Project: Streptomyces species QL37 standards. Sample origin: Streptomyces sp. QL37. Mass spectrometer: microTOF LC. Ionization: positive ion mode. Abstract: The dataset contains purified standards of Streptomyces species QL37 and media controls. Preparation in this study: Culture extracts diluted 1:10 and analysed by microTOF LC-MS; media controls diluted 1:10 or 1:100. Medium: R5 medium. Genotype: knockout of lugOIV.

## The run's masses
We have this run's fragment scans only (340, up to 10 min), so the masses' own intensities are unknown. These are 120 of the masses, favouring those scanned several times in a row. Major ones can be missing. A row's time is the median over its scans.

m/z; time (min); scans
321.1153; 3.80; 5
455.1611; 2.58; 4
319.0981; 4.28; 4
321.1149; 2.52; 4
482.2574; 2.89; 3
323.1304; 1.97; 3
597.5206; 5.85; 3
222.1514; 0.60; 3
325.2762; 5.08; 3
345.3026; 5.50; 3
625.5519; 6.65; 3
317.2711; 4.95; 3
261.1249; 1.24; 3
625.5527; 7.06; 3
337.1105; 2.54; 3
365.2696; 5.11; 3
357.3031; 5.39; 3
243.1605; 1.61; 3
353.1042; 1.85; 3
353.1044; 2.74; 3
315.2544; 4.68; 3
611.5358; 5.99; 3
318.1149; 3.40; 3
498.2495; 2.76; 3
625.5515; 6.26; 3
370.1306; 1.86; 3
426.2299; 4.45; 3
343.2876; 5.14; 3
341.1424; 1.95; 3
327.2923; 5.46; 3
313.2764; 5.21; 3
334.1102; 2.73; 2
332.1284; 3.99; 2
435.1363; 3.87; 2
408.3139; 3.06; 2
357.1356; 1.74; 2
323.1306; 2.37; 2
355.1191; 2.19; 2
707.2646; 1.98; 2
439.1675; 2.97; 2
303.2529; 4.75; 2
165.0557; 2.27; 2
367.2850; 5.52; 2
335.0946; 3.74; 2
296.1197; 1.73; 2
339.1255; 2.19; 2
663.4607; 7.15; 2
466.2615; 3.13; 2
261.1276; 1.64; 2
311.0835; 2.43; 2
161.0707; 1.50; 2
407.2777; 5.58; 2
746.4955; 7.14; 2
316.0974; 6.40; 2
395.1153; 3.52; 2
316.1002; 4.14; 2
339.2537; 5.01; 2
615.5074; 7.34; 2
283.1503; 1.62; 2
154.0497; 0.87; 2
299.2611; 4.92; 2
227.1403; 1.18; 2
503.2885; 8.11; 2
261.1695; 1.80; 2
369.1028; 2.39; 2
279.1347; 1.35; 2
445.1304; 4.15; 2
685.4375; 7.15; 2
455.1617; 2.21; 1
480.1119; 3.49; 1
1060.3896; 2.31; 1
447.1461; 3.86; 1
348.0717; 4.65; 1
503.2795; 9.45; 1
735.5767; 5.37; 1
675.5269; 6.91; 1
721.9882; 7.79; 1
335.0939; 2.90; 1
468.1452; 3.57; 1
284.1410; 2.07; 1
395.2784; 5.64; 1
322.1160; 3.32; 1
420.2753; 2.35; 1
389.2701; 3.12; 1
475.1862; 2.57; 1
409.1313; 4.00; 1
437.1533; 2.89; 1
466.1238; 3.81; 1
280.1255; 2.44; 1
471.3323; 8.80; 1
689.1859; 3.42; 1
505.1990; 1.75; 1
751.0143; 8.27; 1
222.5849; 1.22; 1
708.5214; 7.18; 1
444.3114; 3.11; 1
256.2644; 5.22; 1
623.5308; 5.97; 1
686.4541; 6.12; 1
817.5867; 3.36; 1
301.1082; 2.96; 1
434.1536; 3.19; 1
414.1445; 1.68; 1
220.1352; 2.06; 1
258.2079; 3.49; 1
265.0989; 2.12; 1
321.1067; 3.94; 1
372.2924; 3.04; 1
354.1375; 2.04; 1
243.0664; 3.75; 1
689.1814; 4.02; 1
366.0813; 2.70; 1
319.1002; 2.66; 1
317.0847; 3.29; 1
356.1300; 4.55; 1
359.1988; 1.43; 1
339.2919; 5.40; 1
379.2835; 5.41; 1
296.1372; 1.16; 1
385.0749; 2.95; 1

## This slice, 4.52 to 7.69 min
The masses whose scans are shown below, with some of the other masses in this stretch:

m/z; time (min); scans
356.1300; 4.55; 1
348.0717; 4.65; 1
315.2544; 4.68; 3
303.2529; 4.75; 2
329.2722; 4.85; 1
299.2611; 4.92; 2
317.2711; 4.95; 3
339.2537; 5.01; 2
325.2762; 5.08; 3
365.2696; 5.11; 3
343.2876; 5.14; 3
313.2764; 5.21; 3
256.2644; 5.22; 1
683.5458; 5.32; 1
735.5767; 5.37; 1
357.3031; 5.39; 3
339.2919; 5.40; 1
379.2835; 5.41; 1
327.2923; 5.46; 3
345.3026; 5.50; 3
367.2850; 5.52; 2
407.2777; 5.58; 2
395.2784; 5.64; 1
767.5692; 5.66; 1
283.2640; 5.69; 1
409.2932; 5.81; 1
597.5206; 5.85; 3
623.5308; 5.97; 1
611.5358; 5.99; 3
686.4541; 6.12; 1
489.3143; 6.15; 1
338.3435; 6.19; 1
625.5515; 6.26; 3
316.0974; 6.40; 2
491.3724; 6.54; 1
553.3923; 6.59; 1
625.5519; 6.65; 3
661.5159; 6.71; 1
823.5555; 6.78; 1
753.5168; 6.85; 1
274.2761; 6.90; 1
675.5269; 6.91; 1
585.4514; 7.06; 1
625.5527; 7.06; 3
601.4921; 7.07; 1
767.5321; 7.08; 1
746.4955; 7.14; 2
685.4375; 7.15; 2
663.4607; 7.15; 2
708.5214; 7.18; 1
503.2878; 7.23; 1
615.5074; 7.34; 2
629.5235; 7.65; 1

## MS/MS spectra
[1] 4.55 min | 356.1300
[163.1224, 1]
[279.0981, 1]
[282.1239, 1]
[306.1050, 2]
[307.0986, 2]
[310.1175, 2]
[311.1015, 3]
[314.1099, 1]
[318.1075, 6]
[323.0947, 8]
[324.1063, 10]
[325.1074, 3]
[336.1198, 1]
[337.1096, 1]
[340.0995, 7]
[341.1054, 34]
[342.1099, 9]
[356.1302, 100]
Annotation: Tentative composition C23H18NO3+.
Assigned peaks:
340.0995: C22H14NO3+ (loss of CH4)
356.1302: C23H18NO3+ precursor

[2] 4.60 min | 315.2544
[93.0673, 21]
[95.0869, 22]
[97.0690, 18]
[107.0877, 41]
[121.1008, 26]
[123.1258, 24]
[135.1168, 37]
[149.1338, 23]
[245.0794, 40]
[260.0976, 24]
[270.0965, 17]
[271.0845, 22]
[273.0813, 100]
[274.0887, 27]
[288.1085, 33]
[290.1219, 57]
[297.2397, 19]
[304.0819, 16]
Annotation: Tentative composition C18H35O4+. Much of the strong signal is not assigned to this ion.

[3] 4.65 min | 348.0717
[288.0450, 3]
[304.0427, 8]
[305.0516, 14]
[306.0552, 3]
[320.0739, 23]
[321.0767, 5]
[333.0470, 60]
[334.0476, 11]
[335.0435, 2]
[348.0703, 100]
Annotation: Neutral losses: CO to 320.0739. Ranked ion formulas (unconfirmed): C14H15NNaO8+, score 0.16.

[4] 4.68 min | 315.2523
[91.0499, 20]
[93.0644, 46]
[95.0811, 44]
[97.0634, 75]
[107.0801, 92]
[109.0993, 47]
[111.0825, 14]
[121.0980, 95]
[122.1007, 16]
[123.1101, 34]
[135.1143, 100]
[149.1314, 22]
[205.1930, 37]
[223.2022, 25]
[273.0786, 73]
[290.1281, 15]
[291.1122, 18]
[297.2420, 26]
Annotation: Tentative composition C18H35O4+. Much of the strong signal is not assigned to this ion.

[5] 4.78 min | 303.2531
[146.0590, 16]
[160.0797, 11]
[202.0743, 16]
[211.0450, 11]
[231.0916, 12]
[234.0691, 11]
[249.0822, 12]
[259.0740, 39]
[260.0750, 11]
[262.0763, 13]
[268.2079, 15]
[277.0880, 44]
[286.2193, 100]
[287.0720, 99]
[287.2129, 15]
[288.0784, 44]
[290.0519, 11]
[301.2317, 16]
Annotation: Tentative composition C17H35O4+. This scan alone may not settle the call. Much of the strong signal is not assigned to this ion.

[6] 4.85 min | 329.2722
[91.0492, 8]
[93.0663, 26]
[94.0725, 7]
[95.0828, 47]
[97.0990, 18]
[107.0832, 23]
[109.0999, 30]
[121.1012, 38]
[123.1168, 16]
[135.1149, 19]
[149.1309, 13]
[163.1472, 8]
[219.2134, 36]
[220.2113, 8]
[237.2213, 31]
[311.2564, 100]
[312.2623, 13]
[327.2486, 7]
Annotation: Ion C19H37O4+, likely [M+H]+ of C19H36O4; structure open.
Assigned peaks:
109.0999: C8H13+
121.1012: C9H13+
123.1168: C9H15+
135.1149: C10H15+
149.1309: C11H17+
163.1472: C12H19+
237.2213: C16H29O+ (loss of C3H8O3)
311.2564: C19H35O3+ (loss of H2O)

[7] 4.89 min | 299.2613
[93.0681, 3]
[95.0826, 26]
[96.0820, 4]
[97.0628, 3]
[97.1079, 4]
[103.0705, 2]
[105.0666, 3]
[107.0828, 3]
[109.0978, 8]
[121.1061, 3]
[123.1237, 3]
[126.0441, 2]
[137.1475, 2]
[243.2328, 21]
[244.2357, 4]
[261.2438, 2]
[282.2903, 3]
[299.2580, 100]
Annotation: Tentative composition C18H35O3+.

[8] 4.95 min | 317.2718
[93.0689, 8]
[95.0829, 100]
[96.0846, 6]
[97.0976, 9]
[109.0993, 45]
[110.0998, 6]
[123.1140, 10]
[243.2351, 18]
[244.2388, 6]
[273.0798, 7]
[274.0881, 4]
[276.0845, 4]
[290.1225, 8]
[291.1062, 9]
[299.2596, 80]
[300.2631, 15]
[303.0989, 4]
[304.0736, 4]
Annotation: Composition C18H37O4+; not identified further.

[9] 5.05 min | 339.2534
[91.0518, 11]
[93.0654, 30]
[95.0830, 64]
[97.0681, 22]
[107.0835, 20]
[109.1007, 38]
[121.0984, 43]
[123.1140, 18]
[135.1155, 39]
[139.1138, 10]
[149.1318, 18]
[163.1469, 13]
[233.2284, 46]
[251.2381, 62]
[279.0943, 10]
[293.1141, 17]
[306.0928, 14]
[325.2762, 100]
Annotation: Tentative composition C18H36NaO4+. Likely class: Glycerolipids. Another ion of the same compound would help confirm this.
Assigned peaks:
109.1007: C8H13+
233.2284: C17H29+
251.2381: C17H31O+

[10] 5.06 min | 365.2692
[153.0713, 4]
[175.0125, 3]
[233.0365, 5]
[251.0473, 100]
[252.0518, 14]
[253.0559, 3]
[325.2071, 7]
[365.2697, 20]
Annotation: Composition C20H38NaO4+; not identified further. Another ion of the same compound would help confirm this. Much of the strong signal is not assigned to this ion.

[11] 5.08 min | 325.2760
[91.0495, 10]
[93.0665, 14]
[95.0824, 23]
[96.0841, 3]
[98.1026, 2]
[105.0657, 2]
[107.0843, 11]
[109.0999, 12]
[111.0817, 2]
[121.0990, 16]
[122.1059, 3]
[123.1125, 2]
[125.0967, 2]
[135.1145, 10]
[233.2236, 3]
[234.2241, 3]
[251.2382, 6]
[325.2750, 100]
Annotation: Tentative composition C20H37O3+.

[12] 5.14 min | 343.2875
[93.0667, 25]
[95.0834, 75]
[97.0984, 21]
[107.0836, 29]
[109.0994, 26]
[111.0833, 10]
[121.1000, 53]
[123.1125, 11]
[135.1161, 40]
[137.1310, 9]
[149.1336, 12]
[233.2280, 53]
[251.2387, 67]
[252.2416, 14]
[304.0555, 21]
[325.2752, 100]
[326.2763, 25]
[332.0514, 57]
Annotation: Tentative composition C20H39O4+. Another ion of the same compound would help confirm this.
Assigned peaks:
107.0836: C8H11+
109.0994: C8H13+
121.1000: C9H13+
135.1161: C10H15+
137.1310: C10H17+
149.1336: C11H17+
233.2280: C17H29+
251.2387: C17H31O+ (loss of C3H8O3)
325.2752: C20H37O3+ (loss of H2O)

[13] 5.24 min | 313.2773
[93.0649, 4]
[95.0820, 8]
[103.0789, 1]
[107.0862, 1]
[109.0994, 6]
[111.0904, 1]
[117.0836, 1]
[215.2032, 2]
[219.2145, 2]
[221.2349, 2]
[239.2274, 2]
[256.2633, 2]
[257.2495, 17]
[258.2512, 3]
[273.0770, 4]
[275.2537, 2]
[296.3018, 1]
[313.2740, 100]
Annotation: Tentative composition C19H37O3+. This scan alone may not settle the call.

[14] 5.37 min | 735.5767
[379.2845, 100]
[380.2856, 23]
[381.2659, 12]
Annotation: Tentative composition C42H80NaO8+.
Assigned peaks:
381.2659: C22H37O5+

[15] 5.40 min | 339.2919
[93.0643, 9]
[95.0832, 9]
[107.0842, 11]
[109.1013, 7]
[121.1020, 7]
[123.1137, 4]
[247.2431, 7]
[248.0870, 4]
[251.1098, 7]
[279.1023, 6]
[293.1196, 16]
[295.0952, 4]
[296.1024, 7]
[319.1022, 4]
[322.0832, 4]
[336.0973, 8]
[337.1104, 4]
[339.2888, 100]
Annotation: Tentative composition C21H39O3+.

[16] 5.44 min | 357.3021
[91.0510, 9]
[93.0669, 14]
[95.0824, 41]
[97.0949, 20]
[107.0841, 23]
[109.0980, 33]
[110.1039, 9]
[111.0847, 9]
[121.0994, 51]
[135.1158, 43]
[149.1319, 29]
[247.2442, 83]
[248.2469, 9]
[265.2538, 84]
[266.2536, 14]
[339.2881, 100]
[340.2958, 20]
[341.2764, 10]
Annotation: [M+H]+ of C21H40O4. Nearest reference: MG 18:1; the fit is partial. Class: monoacylglycerol.
Assigned peaks:
107.0841: C8H11+
121.0994: C9H13+
135.1158: C10H15+
149.1319: C11H17+
247.2442: C18H31+
265.2538: C18H33O+ (loss of C3H8O3)
339.2881: C21H39O3+ (loss of H2O)

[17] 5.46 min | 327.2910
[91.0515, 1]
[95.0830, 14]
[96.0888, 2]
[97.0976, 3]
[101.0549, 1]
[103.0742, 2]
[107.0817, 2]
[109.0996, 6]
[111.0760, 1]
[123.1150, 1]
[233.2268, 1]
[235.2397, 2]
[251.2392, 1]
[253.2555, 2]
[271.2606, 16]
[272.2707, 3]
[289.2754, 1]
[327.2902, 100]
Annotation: Tentative composition C20H39O3+. Another ion of the same compound would help confirm this.
Assigned peaks:
103.0742: C5H11O2+
109.0996: C8H13+
123.1150: C9H15+
233.2268: C17H29+
235.2397: C17H31+ (loss of C3H8O3)
251.2392: C17H31O+ (loss of C3H8O2)
253.2555: C17H33O+ (loss of C3H6O2)
271.2606: C17H35O2+ (loss of C3H4O)
289.2754: C17H37O3+ (loss of C3H2)
327.2902: C20H39O3+ precursor

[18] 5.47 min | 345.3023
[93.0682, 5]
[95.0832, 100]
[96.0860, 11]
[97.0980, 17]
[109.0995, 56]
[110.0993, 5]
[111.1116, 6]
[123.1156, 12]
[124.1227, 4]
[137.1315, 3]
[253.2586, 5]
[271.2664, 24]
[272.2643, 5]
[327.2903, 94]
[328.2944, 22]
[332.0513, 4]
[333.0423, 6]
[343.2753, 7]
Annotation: Tentative composition C20H41O4+.

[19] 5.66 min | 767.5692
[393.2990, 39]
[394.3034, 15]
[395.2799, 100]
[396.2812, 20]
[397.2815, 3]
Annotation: Tentative composition C42H80NaO10+.

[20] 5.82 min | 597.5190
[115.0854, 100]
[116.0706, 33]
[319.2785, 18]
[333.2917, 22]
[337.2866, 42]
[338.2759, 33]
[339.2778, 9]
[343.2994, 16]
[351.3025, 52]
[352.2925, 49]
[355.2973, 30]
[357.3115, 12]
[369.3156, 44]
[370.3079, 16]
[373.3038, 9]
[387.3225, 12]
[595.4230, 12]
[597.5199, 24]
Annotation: Ion C35H69N2O5+, likely [M+H]+ of C35H68N2O5; structure open. Likely class: Carboxylic acids and derivatives.
Structure candidates for C35H68N2O5 [M+H]+, most likely first:
CCCCCCCCCCCCCC(=O)OC(CCCCCCCCCCCCC)CC(=O)NC(CCCN)C(=O)O (in silico) 12%
other 88%
Assigned peaks:
115.0854: C5H11N2O+
116.0706: C5H10NO2+
337.2866: C20H37N2O2+
343.2994: C19H39N2O3+
351.3025: C21H39N2O2+
355.2973: C20H39N2O3+
357.3115: C20H41N2O3+
373.3038: C20H41N2O4+
387.3225: C21H43N2O4+
597.5199: C35H69N2O5+ precursor

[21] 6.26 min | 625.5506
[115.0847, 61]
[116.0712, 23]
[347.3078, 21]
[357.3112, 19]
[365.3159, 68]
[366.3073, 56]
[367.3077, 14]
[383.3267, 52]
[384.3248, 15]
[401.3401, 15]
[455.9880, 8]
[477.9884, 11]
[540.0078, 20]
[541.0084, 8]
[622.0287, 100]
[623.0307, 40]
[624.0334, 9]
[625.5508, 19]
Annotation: Composition C37H73N2O5+; not identified further. Likely class: Carboxylic acids and derivatives.
Assigned peaks:
115.0847: C5H11N2O+
116.0712: C5H10NO2+
357.3112: C20H41N2O3+
365.3159: C22H41N2O2+
383.3267: C22H43N2O3+
401.3401: C22H45N2O4+
625.5508: C37H73N2O5+ precursor

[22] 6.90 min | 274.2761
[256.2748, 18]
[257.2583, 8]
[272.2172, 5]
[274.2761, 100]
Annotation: Tentative composition C16H36NO2+.

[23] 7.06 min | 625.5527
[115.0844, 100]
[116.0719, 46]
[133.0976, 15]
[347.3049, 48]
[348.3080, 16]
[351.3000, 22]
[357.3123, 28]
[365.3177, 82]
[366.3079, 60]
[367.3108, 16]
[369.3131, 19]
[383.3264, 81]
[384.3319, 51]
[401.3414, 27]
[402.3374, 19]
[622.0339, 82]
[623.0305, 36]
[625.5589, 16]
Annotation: Composition C37H73N2O5+; not identified further.
Assigned peaks:
116.0719: C5H10NO2+
133.0976: C5H13N2O2+
351.3000: C21H39N2O2+
357.3123: C20H41N2O3+
365.3177: C22H41N2O2+
369.3131: C21H41N2O3+
383.3264: C22H43N2O3+
401.3414: C22H45N2O4+

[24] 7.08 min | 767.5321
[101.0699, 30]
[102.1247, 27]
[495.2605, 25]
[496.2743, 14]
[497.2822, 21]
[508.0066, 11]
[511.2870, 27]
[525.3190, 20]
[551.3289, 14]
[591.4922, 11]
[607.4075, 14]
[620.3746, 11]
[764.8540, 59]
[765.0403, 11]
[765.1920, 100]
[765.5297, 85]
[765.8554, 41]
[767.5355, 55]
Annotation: Neutral losses: C6H8O6 to 591.4922. Small ions: 101.0699 C4H9N2O+.

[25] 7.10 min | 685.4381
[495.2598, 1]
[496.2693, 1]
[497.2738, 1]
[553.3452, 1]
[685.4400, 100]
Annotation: [M+Na]+ of C42H63O4P, probably Tris(2,4-di-tert-butylphenyl)phosphate, CC(C)(C)c1ccc(OP(=O)(Oc2ccc(C(C)(C)C)cc2C(C)(C)C)Oc2ccc(C(C)(C)C)cc2C(C)(C)C)c(C(C)(C)C)c1. Likely class: Organic phosphoric acids and derivatives. Another ion of the same compound would help confirm this.
Assigned peaks:
497.2738: C28H43NaO4P+
685.4400: C42H63NaO4P+ precursor

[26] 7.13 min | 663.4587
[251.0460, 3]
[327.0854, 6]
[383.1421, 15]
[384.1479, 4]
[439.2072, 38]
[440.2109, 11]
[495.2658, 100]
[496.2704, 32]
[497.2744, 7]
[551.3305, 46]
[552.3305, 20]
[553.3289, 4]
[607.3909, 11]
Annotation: Appears at about the same time as scan 25, and the two masses fit one molecule, C42H63O4P, as [M+Na]+ there and [M+H]+ here. Tris(2,4-di-tert-butylphenyl)phosphate, C42H63O4P, [M+H]+, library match (level 2). SMILES CC(C)(C)c1ccc(OP(=O)(Oc2ccc(C(C)(C)C)cc2C(C)(C)C)Oc2ccc(C(C)(C)C)cc2C(C)(C)C)c(C(C)(C)C)c1. Compound class: Organic acids and derivatives > Organic phosphoric acids and derivatives.
Assigned peaks:
383.1421: C22H24O4P+
439.2072: C26H32O4P+
495.2658: C30H40O4P+
551.3305: C34H48O4P+
607.3909: C38H56O4P+ (loss of C4H8)

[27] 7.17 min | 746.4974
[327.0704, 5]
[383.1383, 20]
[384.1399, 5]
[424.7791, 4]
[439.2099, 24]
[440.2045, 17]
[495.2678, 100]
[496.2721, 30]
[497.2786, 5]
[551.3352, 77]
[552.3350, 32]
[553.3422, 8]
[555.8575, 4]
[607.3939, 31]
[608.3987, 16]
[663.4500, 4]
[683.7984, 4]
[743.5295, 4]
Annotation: Ranked ion formulas (unconfirmed): C39H73NO10P+, score 0.18.

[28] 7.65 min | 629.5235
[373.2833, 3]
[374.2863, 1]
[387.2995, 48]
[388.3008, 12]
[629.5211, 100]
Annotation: Tentative composition C37H70N2NaO4+.
Assigned peaks:
373.2833: C21H38N2NaO2+
387.2995: C22H40N2NaO2+
629.5211: C37H70N2NaO4+ precursor

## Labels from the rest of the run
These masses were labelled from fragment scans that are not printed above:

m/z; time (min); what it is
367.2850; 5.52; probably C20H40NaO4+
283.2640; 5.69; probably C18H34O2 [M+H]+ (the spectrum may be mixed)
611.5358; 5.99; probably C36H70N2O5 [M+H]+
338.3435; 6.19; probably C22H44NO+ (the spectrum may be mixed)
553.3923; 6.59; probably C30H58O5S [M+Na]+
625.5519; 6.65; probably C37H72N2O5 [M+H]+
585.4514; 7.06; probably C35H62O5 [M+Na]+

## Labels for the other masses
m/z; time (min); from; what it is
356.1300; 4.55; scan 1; tentatively C23H18NO3+
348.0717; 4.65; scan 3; unknown
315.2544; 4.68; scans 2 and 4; tentatively C18H35O4+ (the spectrum may be mixed)
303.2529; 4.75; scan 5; tentatively C17H35O4+ (the spectrum may be mixed)
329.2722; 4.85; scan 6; probably C19H36O4 [M+H]+
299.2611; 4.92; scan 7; tentatively C18H35O3+
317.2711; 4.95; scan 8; probably C18H37O4+
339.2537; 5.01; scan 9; tentatively C18H36NaO4+
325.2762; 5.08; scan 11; tentatively C20H37O3+
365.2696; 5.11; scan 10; probably C20H38NaO4+ (the spectrum may be mixed)
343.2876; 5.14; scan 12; tentatively C20H39O4+
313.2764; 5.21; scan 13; tentatively C19H37O3+
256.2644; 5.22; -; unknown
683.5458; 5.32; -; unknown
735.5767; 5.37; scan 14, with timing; probably [2M+Na]+ of the molecule that gives 357.3031 (tentatively MG 18:1 or an isomer)
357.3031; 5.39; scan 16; tentatively MG 18:1 or an isomer, C21H40O4 [M+H]+
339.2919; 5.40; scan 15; tentatively C21H39O3+
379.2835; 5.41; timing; probably [M+Na]+ of the molecule that gives 357.3031 (tentatively MG 18:1 or an isomer)
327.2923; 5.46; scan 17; tentatively C20H39O3+
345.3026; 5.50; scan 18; tentatively C20H41O4+
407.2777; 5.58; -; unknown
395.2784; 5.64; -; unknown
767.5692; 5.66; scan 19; tentatively C42H80NaO10+
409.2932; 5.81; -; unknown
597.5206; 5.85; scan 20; probably C35H68N2O5 [M+H]+
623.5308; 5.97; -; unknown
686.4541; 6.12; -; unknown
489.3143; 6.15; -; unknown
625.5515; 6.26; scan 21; C37H73N2O5+
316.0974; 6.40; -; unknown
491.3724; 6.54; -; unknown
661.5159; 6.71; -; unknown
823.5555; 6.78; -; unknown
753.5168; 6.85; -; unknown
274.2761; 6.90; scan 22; tentatively C16H36NO2+
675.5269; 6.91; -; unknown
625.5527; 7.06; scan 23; C37H73N2O5+
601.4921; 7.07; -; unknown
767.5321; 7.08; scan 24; unknown
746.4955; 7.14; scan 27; unknown
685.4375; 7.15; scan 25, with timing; probably [M+Na]+ of the molecule that gives 663.4607 (putatively Tris(2,4-di-tert-butylphenyl)phosphate), usually a lab contaminant
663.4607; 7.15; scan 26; putatively Tris(2,4-di-tert-butylphenyl)phosphate, C42H63O4P [M+H]+, usually a lab contaminant
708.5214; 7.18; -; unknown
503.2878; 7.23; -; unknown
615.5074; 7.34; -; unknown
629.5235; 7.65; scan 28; tentatively C37H70N2NaO4+

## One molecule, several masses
- At 5.39 min, 3 masses probably come from one molecule, tentatively MG 18:1 or an isomer (C21H40O4): 357.3031 [M+H]+, 379.2835 [M+Na]+ and 735.5767 [2M+Na]+.
- At 7.15 min, 2 masses probably come from one molecule, putatively Tris(2,4-di-tert-butylphenyl)phosphate (C42H63O4P), usually a lab contaminant: 663.4607 [M+H]+ and 685.4375 [M+Na]+.